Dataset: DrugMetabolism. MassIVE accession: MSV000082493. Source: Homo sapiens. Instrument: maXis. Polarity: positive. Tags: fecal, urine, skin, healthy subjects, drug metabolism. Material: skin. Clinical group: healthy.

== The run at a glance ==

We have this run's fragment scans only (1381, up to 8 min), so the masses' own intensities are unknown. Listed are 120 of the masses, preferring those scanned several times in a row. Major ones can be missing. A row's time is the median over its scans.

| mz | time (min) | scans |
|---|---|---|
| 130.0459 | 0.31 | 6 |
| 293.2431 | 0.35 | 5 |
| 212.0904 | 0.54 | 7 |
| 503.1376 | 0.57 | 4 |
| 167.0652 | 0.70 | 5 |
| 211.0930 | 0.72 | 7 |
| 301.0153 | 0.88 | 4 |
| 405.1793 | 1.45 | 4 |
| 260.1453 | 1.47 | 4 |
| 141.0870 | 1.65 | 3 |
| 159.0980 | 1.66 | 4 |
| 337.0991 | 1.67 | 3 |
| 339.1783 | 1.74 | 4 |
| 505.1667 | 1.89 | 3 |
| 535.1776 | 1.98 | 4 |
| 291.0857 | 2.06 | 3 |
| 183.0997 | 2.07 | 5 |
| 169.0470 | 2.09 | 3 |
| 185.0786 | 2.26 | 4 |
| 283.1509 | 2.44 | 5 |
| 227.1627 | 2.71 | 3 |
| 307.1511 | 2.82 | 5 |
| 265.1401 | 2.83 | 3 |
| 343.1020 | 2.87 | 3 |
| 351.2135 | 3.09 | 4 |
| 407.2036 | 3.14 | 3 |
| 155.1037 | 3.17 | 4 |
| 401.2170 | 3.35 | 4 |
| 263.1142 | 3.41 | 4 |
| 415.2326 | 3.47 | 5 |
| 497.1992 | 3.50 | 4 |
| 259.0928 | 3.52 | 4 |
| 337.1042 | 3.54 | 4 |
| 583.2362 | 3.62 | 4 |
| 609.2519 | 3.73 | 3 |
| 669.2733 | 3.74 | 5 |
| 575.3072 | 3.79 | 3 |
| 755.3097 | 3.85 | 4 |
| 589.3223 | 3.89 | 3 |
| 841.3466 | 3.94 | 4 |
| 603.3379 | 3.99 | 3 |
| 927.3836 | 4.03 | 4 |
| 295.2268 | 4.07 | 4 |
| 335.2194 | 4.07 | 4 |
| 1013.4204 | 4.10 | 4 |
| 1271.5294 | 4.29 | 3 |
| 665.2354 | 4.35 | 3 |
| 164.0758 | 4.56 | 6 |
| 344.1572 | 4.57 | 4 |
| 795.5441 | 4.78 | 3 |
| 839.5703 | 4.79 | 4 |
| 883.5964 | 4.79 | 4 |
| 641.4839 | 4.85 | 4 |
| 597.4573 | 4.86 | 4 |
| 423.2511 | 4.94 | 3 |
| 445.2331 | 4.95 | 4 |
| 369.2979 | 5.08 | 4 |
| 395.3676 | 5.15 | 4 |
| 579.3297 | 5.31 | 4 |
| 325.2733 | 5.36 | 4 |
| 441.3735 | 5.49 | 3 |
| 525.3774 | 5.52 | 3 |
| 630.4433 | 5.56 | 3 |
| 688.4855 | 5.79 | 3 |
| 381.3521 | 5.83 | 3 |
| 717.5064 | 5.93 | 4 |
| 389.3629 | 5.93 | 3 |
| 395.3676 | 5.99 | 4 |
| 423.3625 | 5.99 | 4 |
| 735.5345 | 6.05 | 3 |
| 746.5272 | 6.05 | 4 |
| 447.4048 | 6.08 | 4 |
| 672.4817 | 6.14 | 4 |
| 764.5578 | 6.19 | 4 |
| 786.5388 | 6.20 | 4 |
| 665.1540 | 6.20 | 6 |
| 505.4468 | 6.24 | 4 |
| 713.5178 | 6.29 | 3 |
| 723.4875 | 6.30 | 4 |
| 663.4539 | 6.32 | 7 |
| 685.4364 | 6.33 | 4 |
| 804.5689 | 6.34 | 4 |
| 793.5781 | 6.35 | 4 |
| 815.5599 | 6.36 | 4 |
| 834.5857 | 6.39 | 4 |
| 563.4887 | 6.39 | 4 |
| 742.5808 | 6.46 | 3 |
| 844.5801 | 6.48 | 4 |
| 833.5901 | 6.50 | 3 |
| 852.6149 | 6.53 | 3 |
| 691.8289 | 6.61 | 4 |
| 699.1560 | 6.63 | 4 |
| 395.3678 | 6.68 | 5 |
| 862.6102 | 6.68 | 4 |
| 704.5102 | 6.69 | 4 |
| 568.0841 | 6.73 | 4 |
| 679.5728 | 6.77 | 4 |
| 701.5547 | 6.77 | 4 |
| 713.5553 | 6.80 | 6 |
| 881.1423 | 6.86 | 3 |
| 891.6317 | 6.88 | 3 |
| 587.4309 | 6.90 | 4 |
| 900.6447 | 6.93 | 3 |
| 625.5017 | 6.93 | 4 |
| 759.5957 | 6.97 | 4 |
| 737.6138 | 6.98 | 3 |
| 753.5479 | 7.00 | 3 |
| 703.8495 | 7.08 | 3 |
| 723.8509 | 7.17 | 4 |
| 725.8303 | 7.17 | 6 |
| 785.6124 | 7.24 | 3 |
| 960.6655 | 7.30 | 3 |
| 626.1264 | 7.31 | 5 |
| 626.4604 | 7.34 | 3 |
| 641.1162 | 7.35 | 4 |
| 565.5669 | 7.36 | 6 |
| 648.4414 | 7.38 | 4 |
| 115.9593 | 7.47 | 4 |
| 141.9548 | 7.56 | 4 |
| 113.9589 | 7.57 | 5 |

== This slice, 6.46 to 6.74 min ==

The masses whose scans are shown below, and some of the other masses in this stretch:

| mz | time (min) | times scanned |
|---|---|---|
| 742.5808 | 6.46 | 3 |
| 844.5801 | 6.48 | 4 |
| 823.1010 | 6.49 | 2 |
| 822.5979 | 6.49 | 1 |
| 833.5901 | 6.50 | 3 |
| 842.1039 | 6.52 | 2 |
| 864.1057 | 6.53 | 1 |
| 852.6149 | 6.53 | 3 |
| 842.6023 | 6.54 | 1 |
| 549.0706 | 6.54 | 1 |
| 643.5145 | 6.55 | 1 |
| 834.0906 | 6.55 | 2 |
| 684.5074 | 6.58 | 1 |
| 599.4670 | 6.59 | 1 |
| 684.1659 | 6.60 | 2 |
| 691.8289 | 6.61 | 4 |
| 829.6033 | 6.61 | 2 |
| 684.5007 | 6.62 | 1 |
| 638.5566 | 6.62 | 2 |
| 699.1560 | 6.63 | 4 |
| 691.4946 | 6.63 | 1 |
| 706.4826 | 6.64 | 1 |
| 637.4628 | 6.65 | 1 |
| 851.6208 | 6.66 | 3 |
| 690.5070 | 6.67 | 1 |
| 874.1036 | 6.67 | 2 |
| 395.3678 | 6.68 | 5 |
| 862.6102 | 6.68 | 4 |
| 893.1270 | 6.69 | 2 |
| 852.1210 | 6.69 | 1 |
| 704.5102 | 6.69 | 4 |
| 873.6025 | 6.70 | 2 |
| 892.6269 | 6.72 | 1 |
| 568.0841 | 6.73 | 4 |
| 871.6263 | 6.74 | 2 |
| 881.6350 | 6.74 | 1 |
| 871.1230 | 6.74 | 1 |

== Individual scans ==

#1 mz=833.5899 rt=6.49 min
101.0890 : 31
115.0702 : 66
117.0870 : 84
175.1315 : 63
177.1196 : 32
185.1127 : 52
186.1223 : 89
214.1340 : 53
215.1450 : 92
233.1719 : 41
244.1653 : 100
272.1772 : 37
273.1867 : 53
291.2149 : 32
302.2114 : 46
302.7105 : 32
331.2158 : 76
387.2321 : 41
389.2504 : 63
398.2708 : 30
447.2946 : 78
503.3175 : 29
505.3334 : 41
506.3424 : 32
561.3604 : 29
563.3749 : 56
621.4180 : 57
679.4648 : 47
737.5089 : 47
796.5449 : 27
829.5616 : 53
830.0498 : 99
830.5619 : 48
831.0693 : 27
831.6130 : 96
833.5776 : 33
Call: Best ion formula, uncertain: C48H83NO8P+. What was isolated is the M+1 isotope of that ion.

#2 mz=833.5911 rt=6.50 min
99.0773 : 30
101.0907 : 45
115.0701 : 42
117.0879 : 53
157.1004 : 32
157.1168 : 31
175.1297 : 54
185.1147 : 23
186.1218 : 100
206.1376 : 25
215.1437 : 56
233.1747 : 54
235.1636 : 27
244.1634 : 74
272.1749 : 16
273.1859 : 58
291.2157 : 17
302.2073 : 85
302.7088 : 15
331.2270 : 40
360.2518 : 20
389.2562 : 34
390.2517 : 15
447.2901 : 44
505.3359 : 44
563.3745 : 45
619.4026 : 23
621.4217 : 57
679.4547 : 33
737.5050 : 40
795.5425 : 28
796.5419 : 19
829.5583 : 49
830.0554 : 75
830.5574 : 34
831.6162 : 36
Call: Best ion formula, uncertain: C48H83NO8P+. What was isolated is the M+1 isotope of that ion. (p = 0.66)

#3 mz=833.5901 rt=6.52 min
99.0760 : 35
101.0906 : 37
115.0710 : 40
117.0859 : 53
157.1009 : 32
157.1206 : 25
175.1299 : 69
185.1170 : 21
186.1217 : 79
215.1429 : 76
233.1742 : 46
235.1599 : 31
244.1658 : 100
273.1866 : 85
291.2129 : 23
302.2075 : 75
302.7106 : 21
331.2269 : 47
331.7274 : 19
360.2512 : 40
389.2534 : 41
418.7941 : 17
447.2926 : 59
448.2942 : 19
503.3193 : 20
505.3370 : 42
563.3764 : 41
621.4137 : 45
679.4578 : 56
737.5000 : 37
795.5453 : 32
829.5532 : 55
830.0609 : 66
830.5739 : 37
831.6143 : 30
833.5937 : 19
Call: Tentatively the lipid PC 40:7 (C48H82NO8P, [M+H]+). What was isolated is the M+1 isotope of that ion. (p = 0.59)

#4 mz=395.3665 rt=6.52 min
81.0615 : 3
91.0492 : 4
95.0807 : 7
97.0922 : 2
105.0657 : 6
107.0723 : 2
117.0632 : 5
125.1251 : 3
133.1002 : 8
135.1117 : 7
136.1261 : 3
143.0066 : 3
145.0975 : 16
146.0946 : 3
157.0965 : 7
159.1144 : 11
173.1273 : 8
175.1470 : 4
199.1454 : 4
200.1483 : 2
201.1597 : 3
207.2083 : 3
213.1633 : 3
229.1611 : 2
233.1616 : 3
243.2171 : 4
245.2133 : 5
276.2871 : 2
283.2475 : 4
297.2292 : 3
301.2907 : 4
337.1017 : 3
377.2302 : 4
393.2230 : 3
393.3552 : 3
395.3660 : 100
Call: Composition C29H47+; not identified further. A better scan would help confirm this.

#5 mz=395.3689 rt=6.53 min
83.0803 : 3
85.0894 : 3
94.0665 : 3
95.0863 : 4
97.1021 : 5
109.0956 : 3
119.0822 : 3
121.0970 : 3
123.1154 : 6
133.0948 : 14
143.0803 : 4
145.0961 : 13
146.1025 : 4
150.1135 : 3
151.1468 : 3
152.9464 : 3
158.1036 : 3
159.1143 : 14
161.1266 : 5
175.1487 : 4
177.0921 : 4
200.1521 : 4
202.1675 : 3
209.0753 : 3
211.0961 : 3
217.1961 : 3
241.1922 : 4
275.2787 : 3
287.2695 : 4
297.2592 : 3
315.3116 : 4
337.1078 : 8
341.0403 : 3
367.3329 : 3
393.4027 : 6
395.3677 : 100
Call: Composition C29H47+; not identified further. A better scan would help confirm this.

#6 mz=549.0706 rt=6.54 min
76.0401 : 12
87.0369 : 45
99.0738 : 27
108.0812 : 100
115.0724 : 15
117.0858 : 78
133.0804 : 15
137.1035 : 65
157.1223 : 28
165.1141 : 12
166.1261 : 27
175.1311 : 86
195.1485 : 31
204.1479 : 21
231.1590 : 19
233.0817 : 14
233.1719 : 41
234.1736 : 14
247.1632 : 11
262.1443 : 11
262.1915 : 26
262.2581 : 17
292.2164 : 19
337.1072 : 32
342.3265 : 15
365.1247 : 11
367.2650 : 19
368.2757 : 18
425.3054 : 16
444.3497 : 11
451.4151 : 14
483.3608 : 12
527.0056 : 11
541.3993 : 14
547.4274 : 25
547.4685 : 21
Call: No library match. No formula scored well. Low-mass fragments fit 108.0812 C7H10N+, 76.0401 C2H6NO2+.

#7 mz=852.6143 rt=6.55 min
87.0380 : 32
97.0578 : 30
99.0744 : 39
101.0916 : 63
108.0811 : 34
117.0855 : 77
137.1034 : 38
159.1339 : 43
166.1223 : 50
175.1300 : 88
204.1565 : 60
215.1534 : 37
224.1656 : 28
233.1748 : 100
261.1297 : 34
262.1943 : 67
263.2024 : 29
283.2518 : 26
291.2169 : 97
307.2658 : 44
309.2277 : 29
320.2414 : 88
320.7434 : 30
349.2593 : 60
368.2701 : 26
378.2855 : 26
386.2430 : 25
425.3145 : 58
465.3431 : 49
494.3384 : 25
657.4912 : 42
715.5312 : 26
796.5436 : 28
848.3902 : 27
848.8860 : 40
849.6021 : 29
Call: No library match. No formula scored well. Precursor loses C4H8 to 796.5436. Low-mass fragments fit 108.0811 C7H10N+.

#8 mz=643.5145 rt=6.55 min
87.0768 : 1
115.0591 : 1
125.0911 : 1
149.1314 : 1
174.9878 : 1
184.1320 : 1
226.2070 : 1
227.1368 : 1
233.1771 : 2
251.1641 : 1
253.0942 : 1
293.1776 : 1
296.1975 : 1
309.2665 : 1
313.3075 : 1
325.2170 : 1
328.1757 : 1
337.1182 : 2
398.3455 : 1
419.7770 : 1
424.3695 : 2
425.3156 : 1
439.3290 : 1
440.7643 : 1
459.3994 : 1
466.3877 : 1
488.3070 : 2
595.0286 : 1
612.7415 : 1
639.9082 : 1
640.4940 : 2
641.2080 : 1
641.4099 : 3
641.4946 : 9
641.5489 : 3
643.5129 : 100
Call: Best ion formula, uncertain: C36H69N2O7+. What was isolated is the M+2 isotope of that ion.

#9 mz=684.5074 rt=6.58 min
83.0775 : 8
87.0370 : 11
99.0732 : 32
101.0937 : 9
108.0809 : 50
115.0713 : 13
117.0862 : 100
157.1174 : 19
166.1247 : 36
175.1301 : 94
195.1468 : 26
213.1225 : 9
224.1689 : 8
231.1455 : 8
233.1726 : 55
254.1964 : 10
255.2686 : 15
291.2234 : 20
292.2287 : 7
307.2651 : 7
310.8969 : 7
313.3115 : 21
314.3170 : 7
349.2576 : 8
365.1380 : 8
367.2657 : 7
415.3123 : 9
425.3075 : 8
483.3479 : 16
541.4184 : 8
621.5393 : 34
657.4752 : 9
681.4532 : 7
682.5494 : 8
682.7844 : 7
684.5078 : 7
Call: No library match. No formula scored well. Low-mass fragments fit 108.0809 C7H10N+.

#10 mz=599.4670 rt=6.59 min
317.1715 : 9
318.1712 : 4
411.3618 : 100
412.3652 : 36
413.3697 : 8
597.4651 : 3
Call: Likely formula C38H62O5 ([M+H]+, ion C38H63O5+). (p = 0.73).
Candidates for C38H62O5 [M+H]+, with the chance of each:
- CCC(CCC(C)C1CCC2C3C(=O)C=C4CC(OC(=O)CCCCCCCC(=O)O)CCC4(C)C3CCC12C)C(C)C (in silico), p=0.15
- none of these, p=0.85
Assigned peaks:
- 317.1715 C19H25O4+
- 411.3618 C29H47O+

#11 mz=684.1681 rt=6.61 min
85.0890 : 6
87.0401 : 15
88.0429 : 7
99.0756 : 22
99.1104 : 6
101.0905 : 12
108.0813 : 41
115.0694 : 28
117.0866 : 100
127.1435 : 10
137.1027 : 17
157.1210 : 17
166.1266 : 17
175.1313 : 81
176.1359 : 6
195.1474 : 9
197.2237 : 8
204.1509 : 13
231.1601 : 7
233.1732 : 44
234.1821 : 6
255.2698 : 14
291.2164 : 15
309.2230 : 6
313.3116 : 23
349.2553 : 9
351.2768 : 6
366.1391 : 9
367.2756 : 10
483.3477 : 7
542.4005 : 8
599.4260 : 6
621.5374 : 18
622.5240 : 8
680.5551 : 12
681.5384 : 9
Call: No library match. No formula scored well. Low-mass fragments fit 108.0813 C7H10N+.

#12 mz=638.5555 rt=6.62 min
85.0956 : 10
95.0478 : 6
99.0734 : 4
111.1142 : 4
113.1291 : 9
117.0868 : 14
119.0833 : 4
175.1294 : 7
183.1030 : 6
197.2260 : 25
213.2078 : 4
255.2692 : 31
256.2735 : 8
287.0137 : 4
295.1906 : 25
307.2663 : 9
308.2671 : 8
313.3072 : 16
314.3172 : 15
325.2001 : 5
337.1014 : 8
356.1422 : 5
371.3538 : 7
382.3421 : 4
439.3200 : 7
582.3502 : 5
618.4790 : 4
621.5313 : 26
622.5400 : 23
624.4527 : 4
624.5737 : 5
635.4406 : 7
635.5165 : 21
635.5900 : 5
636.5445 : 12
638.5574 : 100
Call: Best ion formula, uncertain: C35H76NO8+. This ion alone may not settle the call.

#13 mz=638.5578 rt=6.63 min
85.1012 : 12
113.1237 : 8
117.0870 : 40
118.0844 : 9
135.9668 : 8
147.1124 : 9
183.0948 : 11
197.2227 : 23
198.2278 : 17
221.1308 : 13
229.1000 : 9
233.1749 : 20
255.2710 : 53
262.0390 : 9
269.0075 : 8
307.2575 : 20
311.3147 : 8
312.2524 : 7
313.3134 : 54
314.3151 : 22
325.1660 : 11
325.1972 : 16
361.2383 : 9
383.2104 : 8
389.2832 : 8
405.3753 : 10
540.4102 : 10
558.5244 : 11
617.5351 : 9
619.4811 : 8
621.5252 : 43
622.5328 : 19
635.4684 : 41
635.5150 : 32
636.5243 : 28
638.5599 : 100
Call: Best ion formula, uncertain: C35H76NO8+. This ion alone may not settle the call.

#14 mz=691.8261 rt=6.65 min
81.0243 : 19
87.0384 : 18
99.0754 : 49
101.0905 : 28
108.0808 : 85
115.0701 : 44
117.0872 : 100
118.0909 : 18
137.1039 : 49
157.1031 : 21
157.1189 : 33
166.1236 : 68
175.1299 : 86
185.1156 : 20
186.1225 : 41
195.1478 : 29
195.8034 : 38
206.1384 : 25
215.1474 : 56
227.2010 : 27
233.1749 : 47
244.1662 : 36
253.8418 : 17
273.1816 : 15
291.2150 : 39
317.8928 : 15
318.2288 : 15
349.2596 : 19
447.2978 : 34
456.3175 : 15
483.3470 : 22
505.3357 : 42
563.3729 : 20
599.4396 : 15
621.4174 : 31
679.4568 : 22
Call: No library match. No formula scored well. Low-mass fragments fit 166.1236 C10H16NO+, 108.0808 C7H10N+.

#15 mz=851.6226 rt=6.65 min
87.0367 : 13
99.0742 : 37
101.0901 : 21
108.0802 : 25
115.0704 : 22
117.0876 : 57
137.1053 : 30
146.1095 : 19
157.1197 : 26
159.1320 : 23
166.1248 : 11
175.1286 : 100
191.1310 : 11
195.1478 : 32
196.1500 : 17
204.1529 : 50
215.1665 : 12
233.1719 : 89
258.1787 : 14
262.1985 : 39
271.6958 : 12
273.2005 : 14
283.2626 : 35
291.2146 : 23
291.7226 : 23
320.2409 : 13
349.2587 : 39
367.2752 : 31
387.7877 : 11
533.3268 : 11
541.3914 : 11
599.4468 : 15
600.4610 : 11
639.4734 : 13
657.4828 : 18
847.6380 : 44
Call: Best ion formula, uncertain: C48H88N2O8P+. This ion alone may not settle the call. (p = 0.50).
Assigned peaks:
- 108.0802 C7H10N+
- 137.1053 C8H13N2+
- 195.1478 C11H19N2O+
- 233.1719 C12H25O4+
- 262.1985 C13H28NO4+
- 283.2626 C18H35O2+
- 291.2146 C15H31O5+
- 320.2409 C16H34NO5+
- 533.3268 C27H50O8P+

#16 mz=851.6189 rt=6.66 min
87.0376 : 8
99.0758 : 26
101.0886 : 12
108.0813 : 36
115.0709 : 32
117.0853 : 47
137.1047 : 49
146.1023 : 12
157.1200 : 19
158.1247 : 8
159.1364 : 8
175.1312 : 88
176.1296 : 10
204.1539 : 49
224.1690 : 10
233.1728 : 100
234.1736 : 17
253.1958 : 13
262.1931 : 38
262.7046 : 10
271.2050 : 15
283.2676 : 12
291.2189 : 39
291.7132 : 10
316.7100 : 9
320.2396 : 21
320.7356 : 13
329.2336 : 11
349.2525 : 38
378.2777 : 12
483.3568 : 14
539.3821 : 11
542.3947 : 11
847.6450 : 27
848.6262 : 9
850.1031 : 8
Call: Best ion formula, uncertain: C48H88N2O8P+. This ion alone may not settle the call. (p = 0.50).
Assigned peaks:
- 108.0813 C7H10N+
- 157.1200 C9H17O2+
- 159.1364 C9H19O2+
- 175.1312 C9H19O3+
- 233.1728 C12H25O4+
- 253.1958 C19H25+
- 271.2050 C19H27O+
- 320.2396 C16H34NO5+
- 349.2525 C25H33O+
- 542.3947 C30H57NO5P+

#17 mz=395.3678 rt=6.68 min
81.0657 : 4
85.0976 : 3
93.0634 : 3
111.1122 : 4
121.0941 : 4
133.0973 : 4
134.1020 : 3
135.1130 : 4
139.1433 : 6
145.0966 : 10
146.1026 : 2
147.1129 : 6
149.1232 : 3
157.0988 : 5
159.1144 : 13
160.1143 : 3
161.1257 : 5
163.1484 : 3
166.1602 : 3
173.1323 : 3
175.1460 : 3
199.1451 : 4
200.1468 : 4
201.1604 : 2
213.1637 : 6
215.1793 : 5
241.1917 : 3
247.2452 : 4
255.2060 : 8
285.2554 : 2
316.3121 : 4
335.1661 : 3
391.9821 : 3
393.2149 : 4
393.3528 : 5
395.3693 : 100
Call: Best ion formula, uncertain: C29H47+.

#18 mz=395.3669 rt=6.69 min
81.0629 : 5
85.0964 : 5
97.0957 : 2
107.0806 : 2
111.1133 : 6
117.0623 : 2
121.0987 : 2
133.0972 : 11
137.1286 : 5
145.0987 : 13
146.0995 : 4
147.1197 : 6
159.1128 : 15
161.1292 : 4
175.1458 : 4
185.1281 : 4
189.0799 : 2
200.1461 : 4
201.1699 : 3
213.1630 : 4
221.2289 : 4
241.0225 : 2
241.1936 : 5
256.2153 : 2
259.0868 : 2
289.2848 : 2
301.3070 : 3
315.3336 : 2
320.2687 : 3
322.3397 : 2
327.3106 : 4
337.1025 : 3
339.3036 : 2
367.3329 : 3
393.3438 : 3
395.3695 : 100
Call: Best ion formula, uncertain: C29H47+. A better scan would help confirm this.

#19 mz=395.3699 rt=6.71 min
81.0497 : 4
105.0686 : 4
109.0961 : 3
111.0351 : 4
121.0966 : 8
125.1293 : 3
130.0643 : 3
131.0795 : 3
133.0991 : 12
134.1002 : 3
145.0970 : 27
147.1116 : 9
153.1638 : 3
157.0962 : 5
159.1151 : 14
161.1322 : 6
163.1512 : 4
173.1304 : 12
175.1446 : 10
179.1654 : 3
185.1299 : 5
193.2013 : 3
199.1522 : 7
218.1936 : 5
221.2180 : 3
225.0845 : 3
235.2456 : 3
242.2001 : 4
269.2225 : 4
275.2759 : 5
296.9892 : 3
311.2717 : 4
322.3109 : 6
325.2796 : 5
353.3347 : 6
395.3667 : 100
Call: Best ion formula, uncertain: C29H47+. A better scan would help confirm this.

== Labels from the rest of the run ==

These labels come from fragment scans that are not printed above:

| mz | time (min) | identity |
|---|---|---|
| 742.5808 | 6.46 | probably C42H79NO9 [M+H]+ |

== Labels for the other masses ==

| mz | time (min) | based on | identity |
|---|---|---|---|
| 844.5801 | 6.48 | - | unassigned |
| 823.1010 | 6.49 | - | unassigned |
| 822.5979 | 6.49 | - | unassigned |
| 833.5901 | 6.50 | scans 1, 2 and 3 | perhaps an isotope peak of C48H83NO8P+ |
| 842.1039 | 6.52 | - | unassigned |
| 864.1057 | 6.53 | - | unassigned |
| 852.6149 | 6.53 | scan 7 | unassigned |
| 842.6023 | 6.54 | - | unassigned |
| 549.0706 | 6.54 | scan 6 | unassigned |
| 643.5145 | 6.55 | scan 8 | perhaps an isotope peak of C36H69N2O7+ |
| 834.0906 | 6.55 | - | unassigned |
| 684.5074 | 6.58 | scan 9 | unassigned |
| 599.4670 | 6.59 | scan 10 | probably C38H62O5 [M+H]+ |
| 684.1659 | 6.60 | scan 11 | unassigned |
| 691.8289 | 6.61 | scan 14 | unassigned |
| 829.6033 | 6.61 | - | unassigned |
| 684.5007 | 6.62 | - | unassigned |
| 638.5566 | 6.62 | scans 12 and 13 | tentatively C35H76NO8+ |
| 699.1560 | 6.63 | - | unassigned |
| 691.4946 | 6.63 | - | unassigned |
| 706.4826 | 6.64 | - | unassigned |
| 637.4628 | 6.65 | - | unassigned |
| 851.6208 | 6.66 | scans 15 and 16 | tentatively C48H88N2O8P+ |
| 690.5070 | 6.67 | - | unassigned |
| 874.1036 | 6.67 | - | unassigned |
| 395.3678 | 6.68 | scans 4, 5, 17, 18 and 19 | probably C29H47+ |
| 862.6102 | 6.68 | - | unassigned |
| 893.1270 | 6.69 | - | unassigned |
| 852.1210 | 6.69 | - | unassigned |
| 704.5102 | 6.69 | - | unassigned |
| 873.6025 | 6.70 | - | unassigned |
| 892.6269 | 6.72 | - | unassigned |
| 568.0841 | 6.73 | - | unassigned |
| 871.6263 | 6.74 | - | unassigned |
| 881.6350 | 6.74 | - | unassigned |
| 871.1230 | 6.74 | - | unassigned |